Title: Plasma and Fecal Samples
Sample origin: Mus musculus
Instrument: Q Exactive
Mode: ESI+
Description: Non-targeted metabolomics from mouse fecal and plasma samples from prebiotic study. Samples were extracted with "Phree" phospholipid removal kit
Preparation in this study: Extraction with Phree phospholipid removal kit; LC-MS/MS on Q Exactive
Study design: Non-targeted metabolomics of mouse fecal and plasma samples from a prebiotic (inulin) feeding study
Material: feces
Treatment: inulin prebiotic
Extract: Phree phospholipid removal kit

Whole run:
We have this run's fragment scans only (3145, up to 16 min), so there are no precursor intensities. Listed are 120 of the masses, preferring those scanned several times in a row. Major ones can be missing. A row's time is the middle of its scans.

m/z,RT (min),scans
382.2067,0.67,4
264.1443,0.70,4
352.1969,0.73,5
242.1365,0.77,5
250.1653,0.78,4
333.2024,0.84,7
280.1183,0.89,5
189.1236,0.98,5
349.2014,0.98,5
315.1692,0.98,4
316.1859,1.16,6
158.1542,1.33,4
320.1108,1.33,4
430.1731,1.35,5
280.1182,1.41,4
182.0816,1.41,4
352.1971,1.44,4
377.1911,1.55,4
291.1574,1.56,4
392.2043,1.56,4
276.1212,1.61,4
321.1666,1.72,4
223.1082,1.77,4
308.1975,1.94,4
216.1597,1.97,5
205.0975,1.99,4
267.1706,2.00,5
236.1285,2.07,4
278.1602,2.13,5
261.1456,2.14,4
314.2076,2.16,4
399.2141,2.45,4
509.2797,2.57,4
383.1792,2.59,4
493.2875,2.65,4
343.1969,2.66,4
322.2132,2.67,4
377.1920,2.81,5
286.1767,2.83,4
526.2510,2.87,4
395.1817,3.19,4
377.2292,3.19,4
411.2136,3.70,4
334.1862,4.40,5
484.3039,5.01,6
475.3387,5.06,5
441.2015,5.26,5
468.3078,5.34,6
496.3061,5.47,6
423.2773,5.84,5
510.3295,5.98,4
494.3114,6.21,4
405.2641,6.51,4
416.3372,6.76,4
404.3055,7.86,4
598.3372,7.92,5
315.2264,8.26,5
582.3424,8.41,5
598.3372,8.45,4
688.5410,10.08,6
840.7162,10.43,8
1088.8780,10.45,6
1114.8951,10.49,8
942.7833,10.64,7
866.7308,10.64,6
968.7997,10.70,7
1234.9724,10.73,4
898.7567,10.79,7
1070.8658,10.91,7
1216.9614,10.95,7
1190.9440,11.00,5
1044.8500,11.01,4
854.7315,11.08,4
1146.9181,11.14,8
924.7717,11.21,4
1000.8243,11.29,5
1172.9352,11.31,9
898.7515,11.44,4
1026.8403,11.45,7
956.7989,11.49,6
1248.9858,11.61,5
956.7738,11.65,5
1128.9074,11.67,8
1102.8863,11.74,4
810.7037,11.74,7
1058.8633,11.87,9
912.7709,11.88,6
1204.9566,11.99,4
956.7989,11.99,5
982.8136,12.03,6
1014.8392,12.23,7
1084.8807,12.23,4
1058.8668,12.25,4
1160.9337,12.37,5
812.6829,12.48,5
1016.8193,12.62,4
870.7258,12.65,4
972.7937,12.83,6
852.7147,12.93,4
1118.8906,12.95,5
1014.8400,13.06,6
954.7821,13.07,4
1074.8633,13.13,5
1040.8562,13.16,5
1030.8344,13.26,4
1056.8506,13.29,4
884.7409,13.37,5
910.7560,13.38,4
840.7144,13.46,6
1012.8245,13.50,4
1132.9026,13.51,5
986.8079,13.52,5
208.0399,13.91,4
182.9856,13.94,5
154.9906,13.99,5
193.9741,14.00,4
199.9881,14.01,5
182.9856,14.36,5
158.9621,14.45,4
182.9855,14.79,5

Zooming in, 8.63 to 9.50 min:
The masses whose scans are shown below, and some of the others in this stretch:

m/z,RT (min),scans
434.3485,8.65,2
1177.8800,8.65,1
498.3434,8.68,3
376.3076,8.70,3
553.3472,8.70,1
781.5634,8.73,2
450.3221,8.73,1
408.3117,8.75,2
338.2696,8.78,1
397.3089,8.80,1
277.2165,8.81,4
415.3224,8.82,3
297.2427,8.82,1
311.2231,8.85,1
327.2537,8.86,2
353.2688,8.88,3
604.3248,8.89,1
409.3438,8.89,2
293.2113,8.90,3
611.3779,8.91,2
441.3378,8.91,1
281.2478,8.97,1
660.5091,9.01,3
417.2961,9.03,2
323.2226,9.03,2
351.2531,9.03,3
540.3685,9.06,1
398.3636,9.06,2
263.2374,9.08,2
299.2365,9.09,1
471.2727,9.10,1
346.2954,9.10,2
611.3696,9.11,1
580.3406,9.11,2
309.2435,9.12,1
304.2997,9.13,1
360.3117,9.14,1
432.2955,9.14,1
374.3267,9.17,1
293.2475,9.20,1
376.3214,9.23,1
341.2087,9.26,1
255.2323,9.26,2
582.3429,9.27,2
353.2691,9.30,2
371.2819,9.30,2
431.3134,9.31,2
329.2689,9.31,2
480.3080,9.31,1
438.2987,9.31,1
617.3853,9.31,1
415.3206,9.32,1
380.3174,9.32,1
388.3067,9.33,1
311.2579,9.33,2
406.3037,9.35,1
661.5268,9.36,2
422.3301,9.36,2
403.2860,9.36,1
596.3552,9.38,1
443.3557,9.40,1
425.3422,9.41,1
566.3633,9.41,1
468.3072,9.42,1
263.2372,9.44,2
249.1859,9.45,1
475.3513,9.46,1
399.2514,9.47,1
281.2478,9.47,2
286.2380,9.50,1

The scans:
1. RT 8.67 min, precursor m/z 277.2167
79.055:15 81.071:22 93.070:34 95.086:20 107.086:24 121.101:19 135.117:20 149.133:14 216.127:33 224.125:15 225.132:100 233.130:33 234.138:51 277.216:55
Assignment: Ion formula C18H29O2+; adduct and structure open.

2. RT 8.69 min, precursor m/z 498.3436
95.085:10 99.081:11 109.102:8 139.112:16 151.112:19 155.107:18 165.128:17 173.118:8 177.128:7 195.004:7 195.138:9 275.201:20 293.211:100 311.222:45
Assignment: Tentative composition C27H48NO7+. (p = 0.89).
Fragment ions: 95.085 C7H11+ | 99.081 C6H11O+ | 109.102 C8H13+ | 139.112 C9H15O+ | 151.112 C10H15O+ | 155.107 C9H15O2+ | 165.128 C11H17O+ | 173.118 C9H17O3+ | 177.128 C12H17O+ | 195.138 C12H19O2+ | 275.201 C18H27O2+ | 293.211 C18H29O3+ | 311.222 C18H31O4+ (C9H17NO3 lost)

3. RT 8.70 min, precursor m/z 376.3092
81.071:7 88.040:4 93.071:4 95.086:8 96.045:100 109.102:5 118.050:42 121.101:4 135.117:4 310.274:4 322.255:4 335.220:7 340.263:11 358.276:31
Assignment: By mass alone: 118.050 C4H8NO3+, 96.045 C5H6NO+, 95.086 C7H11+, 81.071 C6H9+.

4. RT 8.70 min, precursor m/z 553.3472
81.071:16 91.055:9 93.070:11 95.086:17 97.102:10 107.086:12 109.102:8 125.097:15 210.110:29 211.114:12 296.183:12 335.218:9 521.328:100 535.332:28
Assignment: By mass alone: 125.097 C8H13O+, 109.102 C8H13+, 107.086 C8H11+, 97.102 C7H13+, 95.086 C7H11+, 93.070 C7H9+, 91.055 C7H7+, 81.071 C6H9+.

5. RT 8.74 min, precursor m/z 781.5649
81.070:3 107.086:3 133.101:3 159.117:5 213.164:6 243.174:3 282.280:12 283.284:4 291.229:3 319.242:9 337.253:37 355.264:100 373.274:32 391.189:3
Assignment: Tentative composition C48H77O8+. A better scan would help confirm this. (p = 0.89).
Fragment ions: 159.117 C12H15+ | 213.164 C16H21+ | 319.242 C24H31+ | 337.253 C24H33O+ | 355.264 C24H35O2+ | 373.274 C24H37O3+

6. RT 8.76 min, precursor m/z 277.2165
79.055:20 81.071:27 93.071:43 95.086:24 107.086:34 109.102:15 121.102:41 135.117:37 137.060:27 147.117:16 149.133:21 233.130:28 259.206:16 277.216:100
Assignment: Ion formula C18H29O2+; adduct and structure open. (p = 1.00).
Fragment ions: 79.055 C6H7+ (C12H22O2 lost) | 81.071 C6H9+ (C12H20O2 lost) | 93.071 C7H9+ (C11H20O2 lost) | 95.086 C7H11+ (C11H18O2 lost) | 107.086 C8H11+ (C10H18O2 lost) | 109.102 C8H13+ (C10H16O2 lost) | 121.102 C9H13+ (C9H16O2 lost) | 135.117 C10H15+ (C8H14O2 lost) | 137.060 C8H9O2+ (C10H20 lost) | 147.117 C11H15+ (C7H14O2 lost) | 149.133 C11H17+ (C7H12O2 lost) | 259.206 C18H27O+ (H2O lost) | 277.216 C18H29O2+ (precursor)

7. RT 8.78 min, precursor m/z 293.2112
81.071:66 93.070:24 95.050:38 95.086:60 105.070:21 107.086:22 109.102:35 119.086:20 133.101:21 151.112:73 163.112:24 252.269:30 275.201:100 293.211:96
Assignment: Ion formula C18H29O3+; adduct and structure open. (p = 1.00).
Fragment ions: 81.071 C6H9+ | 93.070 C7H9+ | 95.050 C6H7O+ (C12H22O2 lost) | 95.086 C7H11+ (C11H18O3 lost) | 105.070 C8H9+ (C10H20O3 lost) | 107.086 C8H11+ (C10H18O3 lost) | 109.102 C8H13+ (C10H16O3 lost) | 119.086 C9H11+ (C9H18O3 lost) | 133.101 C10H13+ (C8H16O3 lost) | 151.112 C10H15O+ (C8H14O2 lost) | 163.112 C11H15O+ (C7H14O2 lost) | 275.201 C18H27O2+ (H2O lost) | 293.211 C18H29O3+ (precursor)

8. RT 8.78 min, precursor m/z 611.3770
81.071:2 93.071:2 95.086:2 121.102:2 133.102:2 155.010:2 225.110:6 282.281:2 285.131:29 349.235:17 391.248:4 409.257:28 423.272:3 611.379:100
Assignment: Ranked ion formulas (unconfirmed): C31H56NaO10+ 0.29. By mass alone: 133.102 C10H13+, 121.102 C9H13+, 95.086 C7H11+, 93.071 C7H9+, 81.071 C6H9+.

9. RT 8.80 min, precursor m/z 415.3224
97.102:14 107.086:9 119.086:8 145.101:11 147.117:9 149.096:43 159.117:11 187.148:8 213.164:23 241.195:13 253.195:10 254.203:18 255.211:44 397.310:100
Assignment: Ion formula C27H43O3+; adduct and structure open. (p = 1.00).
Fragment ions: 97.102 C7H13+ | 107.086 C8H11+ | 119.086 C9H11+ | 145.101 C11H13+ | 147.117 C11H15+ | 149.096 C10H13O+ | 159.117 C12H15+ | 187.148 C14H19+ | 213.164 C16H21+ | 241.195 C18H25+ (C9H18O3 lost) | 253.195 C19H25+ (C8H18O3 lost) | 254.203 C19H26+• | 255.211 C19H27+ (C8H16O3 lost) | 397.310 C27H41O2+ (H2O lost)

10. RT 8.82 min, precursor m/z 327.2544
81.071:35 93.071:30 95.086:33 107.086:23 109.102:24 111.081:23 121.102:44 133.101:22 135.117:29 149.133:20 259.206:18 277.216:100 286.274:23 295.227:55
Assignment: Ion C19H35O4+, likely [M+H]+ of C19H34O4; structure open. (p = 0.92).
Candidates for C19H34O4 [M+H]+, with the chance of each: CCCCCC(=O)CCCC(=O)CCCCCCCC(=O)OC (in silico), p=0.12 | other, p=0.88
Fragment ions: 81.071 C6H9+ | 93.071 C7H9+ | 95.086 C7H11+ | 107.086 C8H11+ | 109.102 C8H13+ | 111.081 C7H11O+ | 121.102 C9H13+ | 133.101 C10H13+ | 135.117 C10H15+ (C9H20O4 lost) | 149.133 C11H17+ (C8H18O4 lost) | 259.206 C18H27O+ | 277.216 C18H29O2+ | 295.227 C18H31O3+ (CH4O lost)

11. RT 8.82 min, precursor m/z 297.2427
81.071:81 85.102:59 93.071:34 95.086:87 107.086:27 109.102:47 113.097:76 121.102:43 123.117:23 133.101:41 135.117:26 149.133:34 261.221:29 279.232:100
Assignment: Ion formula C18H33O3+; adduct and structure open. (p = 1.00).
Fragment ions: 81.071 C6H9+ | 85.102 C6H13+ | 93.071 C7H9+ | 95.086 C7H11+ | 107.086 C8H11+ (C10H22O3 lost) | 109.102 C8H13+ (C10H20O3 lost) | 113.097 C7H13O+ (C11H20O2 lost) | 121.102 C9H13+ (C9H20O3 lost) | 123.117 C9H15+ (C9H18O3 lost) | 133.101 C10H13+ | 135.117 C10H15+ (C8H18O3 lost) | 149.133 C11H17+ (C7H16O3 lost) | 261.221 C18H29O+ (2 H2O lost) | 279.232 C18H31O2+ (H2O lost)

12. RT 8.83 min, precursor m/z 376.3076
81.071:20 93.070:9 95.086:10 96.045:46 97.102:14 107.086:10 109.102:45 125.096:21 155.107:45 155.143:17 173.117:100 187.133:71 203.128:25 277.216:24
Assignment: Ion formula C20H42NO5+; adduct and structure open. (p = 0.90). Class: Fatty Acyls.
Fragment ions: 81.071 C6H9+ | 93.070 C7H9+ | 95.086 C7H11+ | 97.102 C7H13+ | 107.086 C8H11+ | 109.102 C8H13+ | 125.096 C8H13O+ | 155.107 C9H15O2+ | 155.143 C10H19O+ | 173.117 C9H17O3+ | 187.133 C10H19O3+ (C10H23NO2 lost) | 203.128 C10H19O4+ (C10H23NO lost) | 277.216 C18H29O2+

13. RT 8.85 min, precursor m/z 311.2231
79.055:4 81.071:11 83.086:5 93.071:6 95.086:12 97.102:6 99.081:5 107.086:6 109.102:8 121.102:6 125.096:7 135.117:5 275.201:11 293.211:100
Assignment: Ion formula C18H31O4+; adduct and structure open. (p = 1.00).
Fragment ions: 79.055 C6H7+ | 81.071 C6H9+ | 83.086 C6H11+ | 93.071 C7H9+ | 95.086 C7H11+ | 97.102 C7H13+ | 99.081 C6H11O+ | 107.086 C8H11+ | 109.102 C8H13+ | 121.102 C9H13+ (C9H18O4 lost) | 125.096 C8H13O+ (C10H18O3 lost) | 135.117 C10H15+ (C8H16O4 lost) | 275.201 C18H27O2+ (2 H2O lost) | 293.211 C18H29O3+ (H2O lost)

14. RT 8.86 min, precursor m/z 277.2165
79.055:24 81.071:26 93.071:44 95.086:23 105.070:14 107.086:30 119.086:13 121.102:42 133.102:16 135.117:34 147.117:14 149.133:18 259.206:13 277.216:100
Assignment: Ion formula C18H29O2+; adduct and structure open. (p = 1.00).
Fragment ions: 79.055 C6H7+ (C12H22O2 lost) | 81.071 C6H9+ (C12H20O2 lost) | 93.071 C7H9+ (C11H20O2 lost) | 95.086 C7H11+ (C11H18O2 lost) | 105.070 C8H9+ (C10H20O2 lost) | 107.086 C8H11+ (C10H18O2 lost) | 119.086 C9H11+ (C9H18O2 lost) | 121.102 C9H13+ (C9H16O2 lost) | 133.102 C10H13+ (C8H16O2 lost) | 135.117 C10H15+ (C8H14O2 lost) | 147.117 C11H15+ (C7H14O2 lost) | 149.133 C11H17+ (C7H12O2 lost) | 259.206 C18H27O+ (H2O lost) | 277.216 C18H29O2+ (precursor)

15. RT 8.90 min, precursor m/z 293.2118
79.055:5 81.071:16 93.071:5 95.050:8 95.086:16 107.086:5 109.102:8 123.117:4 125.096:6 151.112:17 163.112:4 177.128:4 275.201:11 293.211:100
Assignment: Ion formula C18H29O3+; adduct and structure open. (p = 1.00).
Fragment ions: 79.055 C6H7+ | 81.071 C6H9+ | 93.071 C7H9+ | 95.050 C6H7O+ (C12H22O2 lost) | 95.086 C7H11+ (C11H18O3 lost) | 107.086 C8H11+ (C10H18O3 lost) | 109.102 C8H13+ (C10H16O3 lost) | 123.117 C9H15+ (C9H14O3 lost) | 125.096 C8H13O+ (C10H16O2 lost) | 151.112 C10H15O+ (C8H14O2 lost) | 163.112 C11H15O+ (C7H14O2 lost) | 177.128 C12H17O+ (C6H12O2 lost) | 275.201 C18H27O2+ (H2O lost) | 293.211 C18H29O3+ (precursor)

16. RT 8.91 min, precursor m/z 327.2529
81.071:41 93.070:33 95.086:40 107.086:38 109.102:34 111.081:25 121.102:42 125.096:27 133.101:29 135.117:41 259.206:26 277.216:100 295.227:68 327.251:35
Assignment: Ion C19H35O4+, likely [M+H]+ of C19H34O4; structure open. (p = 0.75).
Fragment ions: 81.071 C6H9+ | 93.070 C7H9+ | 95.086 C7H11+ | 107.086 C8H11+ | 109.102 C8H13+ | 111.081 C7H11O+ | 121.102 C9H13+ | 125.096 C8H13O+ | 133.101 C10H13+ | 135.117 C10H15+ (C9H20O4 lost) | 259.206 C18H27O+ | 277.216 C18H29O2+ | 295.227 C18H31O3+ (CH4O lost) | 327.251 C19H35O4+ (precursor)

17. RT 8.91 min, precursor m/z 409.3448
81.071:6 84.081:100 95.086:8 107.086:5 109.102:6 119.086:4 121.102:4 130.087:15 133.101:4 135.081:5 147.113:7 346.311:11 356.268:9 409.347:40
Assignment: Ion C24H45N2O3+, likely [M+H]+ of C24H44N2O3; structure open. (p = 0.92).
Fragment ions: 81.071 C6H9+ | 84.081 C5H10N+ | 95.086 C7H11+ | 107.086 C8H11+ | 109.102 C8H13+ | 121.102 C9H13+ | 130.087 C6H12NO2+ | 135.081 C9H11O+ | 147.113 C6H15N2O2+ | 346.311 C23H40NO+ (CH5NO2 lost) | 409.347 C24H45N2O3+ (precursor)

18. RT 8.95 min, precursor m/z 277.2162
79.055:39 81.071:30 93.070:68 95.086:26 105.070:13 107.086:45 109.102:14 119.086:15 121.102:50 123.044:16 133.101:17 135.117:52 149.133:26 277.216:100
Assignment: Ion formula C18H29O2+; adduct and structure open. (p = 1.00).
Fragment ions: 79.055 C6H7+ (C12H22O2 lost) | 81.071 C6H9+ (C12H20O2 lost) | 93.070 C7H9+ (C11H20O2 lost) | 95.086 C7H11+ (C11H18O2 lost) | 105.070 C8H9+ (C10H20O2 lost) | 107.086 C8H11+ (C10H18O2 lost) | 109.102 C8H13+ (C10H16O2 lost) | 119.086 C9H11+ (C9H18O2 lost) | 121.102 C9H13+ (C9H16O2 lost) | 123.044 C7H7O2+ (C11H22 lost) | 133.101 C10H13+ (C8H16O2 lost) | 135.117 C10H15+ (C8H14O2 lost) | 149.133 C11H17+ (C7H12O2 lost) | 277.216 C18H29O2+ (precursor)

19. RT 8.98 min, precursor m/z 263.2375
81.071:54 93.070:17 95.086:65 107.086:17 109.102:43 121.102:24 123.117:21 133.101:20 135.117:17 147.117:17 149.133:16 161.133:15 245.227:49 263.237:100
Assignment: Ion formula C18H31O+; adduct and structure open. (p = 1.00).
Fragment ions: 81.071 C6H9+ (C12H22O lost) | 93.070 C7H9+ (C11H22O lost) | 95.086 C7H11+ (C11H20O lost) | 107.086 C8H11+ (C10H20O lost) | 109.102 C8H13+ (C10H18O lost) | 121.102 C9H13+ (C9H18O lost) | 123.117 C9H15+ (C9H16O lost) | 133.101 C10H13+ (C8H18O lost) | 135.117 C10H15+ (C8H16O lost) | 147.117 C11H15+ (C7H16O lost) | 149.133 C11H17+ (C7H14O lost) | 161.133 C12H17+ (C6H14O lost) | 245.227 C18H29+ (H2O lost) | 263.237 C18H31O+ (precursor)

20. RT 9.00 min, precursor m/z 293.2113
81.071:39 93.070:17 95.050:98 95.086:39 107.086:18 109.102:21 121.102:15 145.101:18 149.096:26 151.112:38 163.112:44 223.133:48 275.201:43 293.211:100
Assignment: Ion formula C18H29O3+; adduct and structure open. (p = 1.00).
Fragment ions: 81.071 C6H9+ | 93.070 C7H9+ | 95.050 C6H7O+ (C12H22O2 lost) | 95.086 C7H11+ (C11H18O3 lost) | 107.086 C8H11+ (C10H18O3 lost) | 109.102 C8H13+ (C10H16O3 lost) | 121.102 C9H13+ (C9H16O3 lost) | 145.101 C11H13+ (C7H16O3 lost) | 149.096 C10H13O+ (C8H16O2 lost) | 151.112 C10H15O+ (C8H14O2 lost) | 163.112 C11H15O+ (C7H14O2 lost) | 223.133 C13H19O3+ (C5H10 lost) | 275.201 C18H27O2+ (H2O lost) | 293.211 C18H29O3+ (precursor)

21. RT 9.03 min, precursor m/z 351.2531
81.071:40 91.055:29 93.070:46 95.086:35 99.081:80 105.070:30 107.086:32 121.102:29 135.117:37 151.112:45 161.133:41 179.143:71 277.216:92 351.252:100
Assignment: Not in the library, but it fragments like FA 18:3;O offset by +56.0262 = +C3H4O. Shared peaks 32, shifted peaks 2. That gives C21H34O4 ([M+H]+). The link is tentative.
Fragment ions: 81.071 C6H9+ | 91.055 C7H7+ | 93.070 C7H9+ | 95.086 C7H11+ | 99.081 C6H11O+ | 105.070 C8H9+ | 107.086 C8H11+ | 121.102 C9H13+ | 135.117 C10H15+ | 151.112 C10H15O+ | 161.133 C12H17+ (C9H18O4 lost) | 179.143 C12H19O+ (C9H16O3 lost) | 277.216 C18H29O2+ (C3H6O2 lost) | 351.252 C21H35O4+ (precursor)

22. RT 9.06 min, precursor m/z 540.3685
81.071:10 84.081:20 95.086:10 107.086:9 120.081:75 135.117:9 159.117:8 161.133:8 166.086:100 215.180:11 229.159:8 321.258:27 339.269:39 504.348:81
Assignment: C33H49NO5, seen as [M+H]+. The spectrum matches Phe-DCA, CC(CCC(=O)NC(Cc1ccccc1)C(=O)O)C1CCC2C3CCC4CC(O)CCC4(C)C3CC(O)C12C (MSI level 2). The spectrum does not separate it from Phenylalanine conjugated chenodeoxycholic acid (CC(CCC(=O)NC(Cc1ccccc1)C(=O)O)C1CCC2C3C(O)CC4CC(O)CCC4(C)C3CCC12C).
Fragment ions: 81.071 C6H9+ | 95.086 C7H11+ | 107.086 C8H11+ | 120.081 C8H10N+ | 135.117 C10H15+ | 159.117 C12H15+ | 161.133 C12H17+ | 166.086 C9H12NO2+ | 215.180 C16H23+ | 229.159 C16H21O+ | 321.258 C24H33+ | 339.269 C24H35O+ | 504.348 C33H46NO3+ (2 H2O lost)

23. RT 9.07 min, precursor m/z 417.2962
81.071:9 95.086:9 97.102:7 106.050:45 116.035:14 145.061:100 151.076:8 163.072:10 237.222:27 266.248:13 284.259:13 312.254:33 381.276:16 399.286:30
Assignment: Ion C21H41N2O6+, likely [M+H]+ of C21H40N2O6; structure open. (p = 0.97).
Candidates for C21H40N2O6 [M+H]+, with the chance of each: CCCCCCCCCCCCCC(O)CC(=O)NCC(=O)NC(CO)C(=O)O (in silico), p=0.15 | CC(C)CCCCCCCCCCC(O)CC(=O)NCC(=O)NC(CO)C(=O)O (in silico), p=0.06 | other, p=0.79
Fragment ions: 81.071 C6H9+ | 95.086 C7H11+ | 97.102 C7H13+ | 106.050 C3H8NO3+ | 116.035 C4H6NO3+ | 145.061 C5H9N2O3+ | 151.076 C9H11O2+ | 163.072 C5H11N2O4+ | 237.222 C16H29O+ (C5H12N2O5 lost) | 266.248 C17H32NO+ (C4H9NO5 lost) | 284.259 C17H34NO2+ (C4H7NO4 lost) | 312.254 C18H34NO3+ (C3H7NO3 lost) | 381.276 C21H37N2O4+ (2 H2O lost) | 399.286 C21H39N2O5+ (H2O lost)

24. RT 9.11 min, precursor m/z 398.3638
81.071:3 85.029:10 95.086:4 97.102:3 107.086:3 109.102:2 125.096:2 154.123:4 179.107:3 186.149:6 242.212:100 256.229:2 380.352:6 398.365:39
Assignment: Ion formula C24H48NO3+; adduct and structure open. (p = 0.96).
Fragment ions: 85.029 C4H5O2+ | 186.149 C10H20NO2+ | 242.212 C14H28NO2+ (C10H20O lost) | 380.352 C24H46NO2+ (H2O lost) | 398.365 C24H48NO3+ (precursor)

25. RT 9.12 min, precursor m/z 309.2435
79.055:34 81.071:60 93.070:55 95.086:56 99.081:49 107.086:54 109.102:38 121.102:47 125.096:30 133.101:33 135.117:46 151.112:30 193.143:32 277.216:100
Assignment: Ion formula C19H33O3+; adduct and structure open. (p = 1.00).
Fragment ions: 79.055 C6H7+ | 81.071 C6H9+ | 93.070 C7H9+ | 95.086 C7H11+ | 99.081 C6H11O+ | 107.086 C8H11+ | 109.102 C8H13+ | 121.102 C9H13+ (C10H20O3 lost) | 125.096 C8H13O+ (C11H20O2 lost) | 133.101 C10H13+ (C9H20O3 lost) | 135.117 C10H15+ (C9H18O3 lost) | 151.112 C10H15O+ (C9H18O2 lost) | 277.216 C18H29O2+ (CH4O lost)

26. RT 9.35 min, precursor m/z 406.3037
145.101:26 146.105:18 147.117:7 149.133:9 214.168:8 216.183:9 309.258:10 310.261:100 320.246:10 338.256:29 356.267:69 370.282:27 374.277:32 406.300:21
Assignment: Tentative composition C25H41O4+. What was isolated is the M+1 isotope of that ion.

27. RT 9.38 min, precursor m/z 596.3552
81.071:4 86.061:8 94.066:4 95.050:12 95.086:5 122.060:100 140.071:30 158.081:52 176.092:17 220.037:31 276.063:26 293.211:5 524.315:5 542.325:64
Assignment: Ranked ion formulas (unconfirmed): C28H55NO10P+ 0.29. Losses from the precursor: 3 H2O to 542.325. By mass alone: 158.081 C7H12NO3+, 122.060 C7H8NO+, 95.086 C7H11+, 95.050 C6H7O+, 86.061 C4H8NO+.

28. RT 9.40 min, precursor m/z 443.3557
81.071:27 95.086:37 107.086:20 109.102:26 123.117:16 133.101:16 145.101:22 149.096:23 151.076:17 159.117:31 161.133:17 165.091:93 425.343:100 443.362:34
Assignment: By mass alone: 161.133 C12H17+, 159.117 C12H15+, 149.096 C10H13O+, 145.101 C11H13+, 133.101 C10H13+, 123.117 C9H15+, 109.102 C8H13+, 107.086 C8H11+, 95.086 C7H11+, 81.071 C6H9+.

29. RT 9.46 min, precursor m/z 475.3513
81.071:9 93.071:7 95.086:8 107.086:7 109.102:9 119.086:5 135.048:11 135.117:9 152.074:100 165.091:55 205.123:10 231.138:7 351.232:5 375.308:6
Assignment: By mass alone: 135.117 C10H15+, 119.086 C9H11+, 109.102 C8H13+, 107.086 C8H11+, 95.086 C7H11+, 93.071 C7H9+, 81.071 C6H9+.

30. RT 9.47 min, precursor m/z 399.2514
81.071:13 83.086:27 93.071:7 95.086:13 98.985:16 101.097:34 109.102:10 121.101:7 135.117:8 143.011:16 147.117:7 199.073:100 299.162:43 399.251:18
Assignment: [M+H]+ of C18H39O7P, probably Tri(butoxyethyl)phosphate, CCCCOCCOP(=O)(OCCOCCCC)OCCOCCCC. (p = 0.89). Class: Organic phosphoric acids and derivatives.
Candidates for C18H39O7P [M+H]+, with the chance of each: Tri(butoxyethyl)phosphate, CCCCOCCOP(=O)(OCCOCCCC)OCCOCCCC, p=0.89 | other, p=0.11
Fragment ions: 81.071 C6H9+ | 83.086 C6H11+ | 93.071 C7H9+ | 95.086 C7H11+ | 98.985 H4O4P+ | 101.097 C6H13O+ from *CCOCCCC | 109.102 C8H13+ | 121.101 C9H13+ | 135.117 C10H15+ | 143.011 C2H8O5P+ | 147.117 C11H15+ | 199.073 C6H16O5P+ | 299.162 C12H28O6P+ from *OP(=O)(OCCOCCCC)OCCOCCCC | 399.251 C18H40O7P+ (precursor)

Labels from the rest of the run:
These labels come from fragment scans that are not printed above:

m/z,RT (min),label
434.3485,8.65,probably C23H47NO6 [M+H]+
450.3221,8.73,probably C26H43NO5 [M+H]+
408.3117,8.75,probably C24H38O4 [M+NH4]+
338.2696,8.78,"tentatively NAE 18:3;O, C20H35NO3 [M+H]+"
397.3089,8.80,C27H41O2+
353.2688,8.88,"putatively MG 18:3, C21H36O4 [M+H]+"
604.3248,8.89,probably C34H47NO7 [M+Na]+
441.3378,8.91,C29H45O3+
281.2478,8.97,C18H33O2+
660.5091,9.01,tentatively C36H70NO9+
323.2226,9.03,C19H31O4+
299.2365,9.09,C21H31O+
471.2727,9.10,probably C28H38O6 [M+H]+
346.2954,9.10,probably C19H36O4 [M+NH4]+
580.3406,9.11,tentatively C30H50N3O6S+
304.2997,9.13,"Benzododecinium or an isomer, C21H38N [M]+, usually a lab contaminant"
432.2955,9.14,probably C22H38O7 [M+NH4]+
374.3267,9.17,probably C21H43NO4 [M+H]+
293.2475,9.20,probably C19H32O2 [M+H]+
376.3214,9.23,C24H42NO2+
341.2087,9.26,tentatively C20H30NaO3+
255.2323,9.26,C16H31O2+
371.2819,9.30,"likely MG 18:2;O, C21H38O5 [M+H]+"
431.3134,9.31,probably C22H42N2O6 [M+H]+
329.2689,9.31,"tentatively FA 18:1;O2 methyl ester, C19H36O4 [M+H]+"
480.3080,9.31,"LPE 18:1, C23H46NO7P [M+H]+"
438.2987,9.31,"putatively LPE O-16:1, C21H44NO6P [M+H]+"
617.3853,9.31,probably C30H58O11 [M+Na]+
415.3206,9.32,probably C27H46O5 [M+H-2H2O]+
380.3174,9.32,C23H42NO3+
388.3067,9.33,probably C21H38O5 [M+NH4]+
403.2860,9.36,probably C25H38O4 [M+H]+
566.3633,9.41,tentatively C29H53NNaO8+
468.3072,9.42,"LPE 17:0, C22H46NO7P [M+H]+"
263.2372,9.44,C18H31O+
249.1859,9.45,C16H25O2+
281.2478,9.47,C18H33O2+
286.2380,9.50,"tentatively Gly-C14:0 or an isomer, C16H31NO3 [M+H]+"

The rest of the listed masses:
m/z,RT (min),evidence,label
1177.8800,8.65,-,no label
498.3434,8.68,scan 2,tentatively C27H48NO7+
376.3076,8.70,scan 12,C20H42NO5+
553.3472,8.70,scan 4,no label
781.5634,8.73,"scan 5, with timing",probably [2M+H]+ of the molecule that gives 408.3117 (C24H38O4)
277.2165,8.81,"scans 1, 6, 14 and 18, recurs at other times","probably C18H29O2+ (perhaps background, or a peak's tail)"
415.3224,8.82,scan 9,C27H43O3+
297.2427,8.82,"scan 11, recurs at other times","C18H33O3+ (perhaps background, or a peak's tail)"
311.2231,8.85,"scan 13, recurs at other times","C18H31O4+ (perhaps background, or a peak's tail)"
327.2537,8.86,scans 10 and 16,probably C19H34O4 [M+H]+
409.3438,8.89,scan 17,probably C24H44N2O3 [M+H]+
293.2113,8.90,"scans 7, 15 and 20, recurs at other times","C18H29O3+ (perhaps background, or a peak's tail)"
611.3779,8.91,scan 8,no label
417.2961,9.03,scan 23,probably C21H40N2O6 [M+H]+
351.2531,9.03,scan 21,probably C21H34O4 [M+H]+
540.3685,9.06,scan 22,"putatively Phe-DCA or an isomer, C33H49NO5 [M+H]+"
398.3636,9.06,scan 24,C24H48NO3+
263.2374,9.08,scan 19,C18H31O+
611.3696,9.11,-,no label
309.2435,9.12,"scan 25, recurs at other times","C19H33O3+ (perhaps background, or a peak's tail)"
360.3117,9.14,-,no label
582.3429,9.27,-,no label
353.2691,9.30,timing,probably [M+H-H2O]+ of the molecule that gives 388.3067 (C21H38O5)
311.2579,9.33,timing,probably [M+H-H2O]+ of the molecule that gives 329.2689 (tentatively FA 18:1;O2 methyl ester)
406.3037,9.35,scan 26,perhaps an isotope peak of C25H41O4+
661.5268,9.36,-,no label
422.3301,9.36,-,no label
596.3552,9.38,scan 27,no label
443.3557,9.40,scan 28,no label
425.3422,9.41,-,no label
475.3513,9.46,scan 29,no label
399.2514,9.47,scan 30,"likely Tri(butoxyethyl)phosphate, C18H39O7P [M+H]+, usually a lab contaminant"

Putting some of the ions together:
- At 8.75 min, 2 masses probably come from one molecule, C24H38O4: 408.3117 [M+NH4]+ and 781.5634 [2M+H]+.
- At 9.31 min, 2 masses probably come from one molecule, tentatively FA 18:1;O2 methyl ester (C19H36O4): 329.2689 [M+H]+ and 311.2579 [M+H-H2O]+.
- At 9.33 min, 2 masses probably come from one molecule, C21H38O5: 388.3067 [M+NH4]+ and 353.2691 [M+H-H2O]+.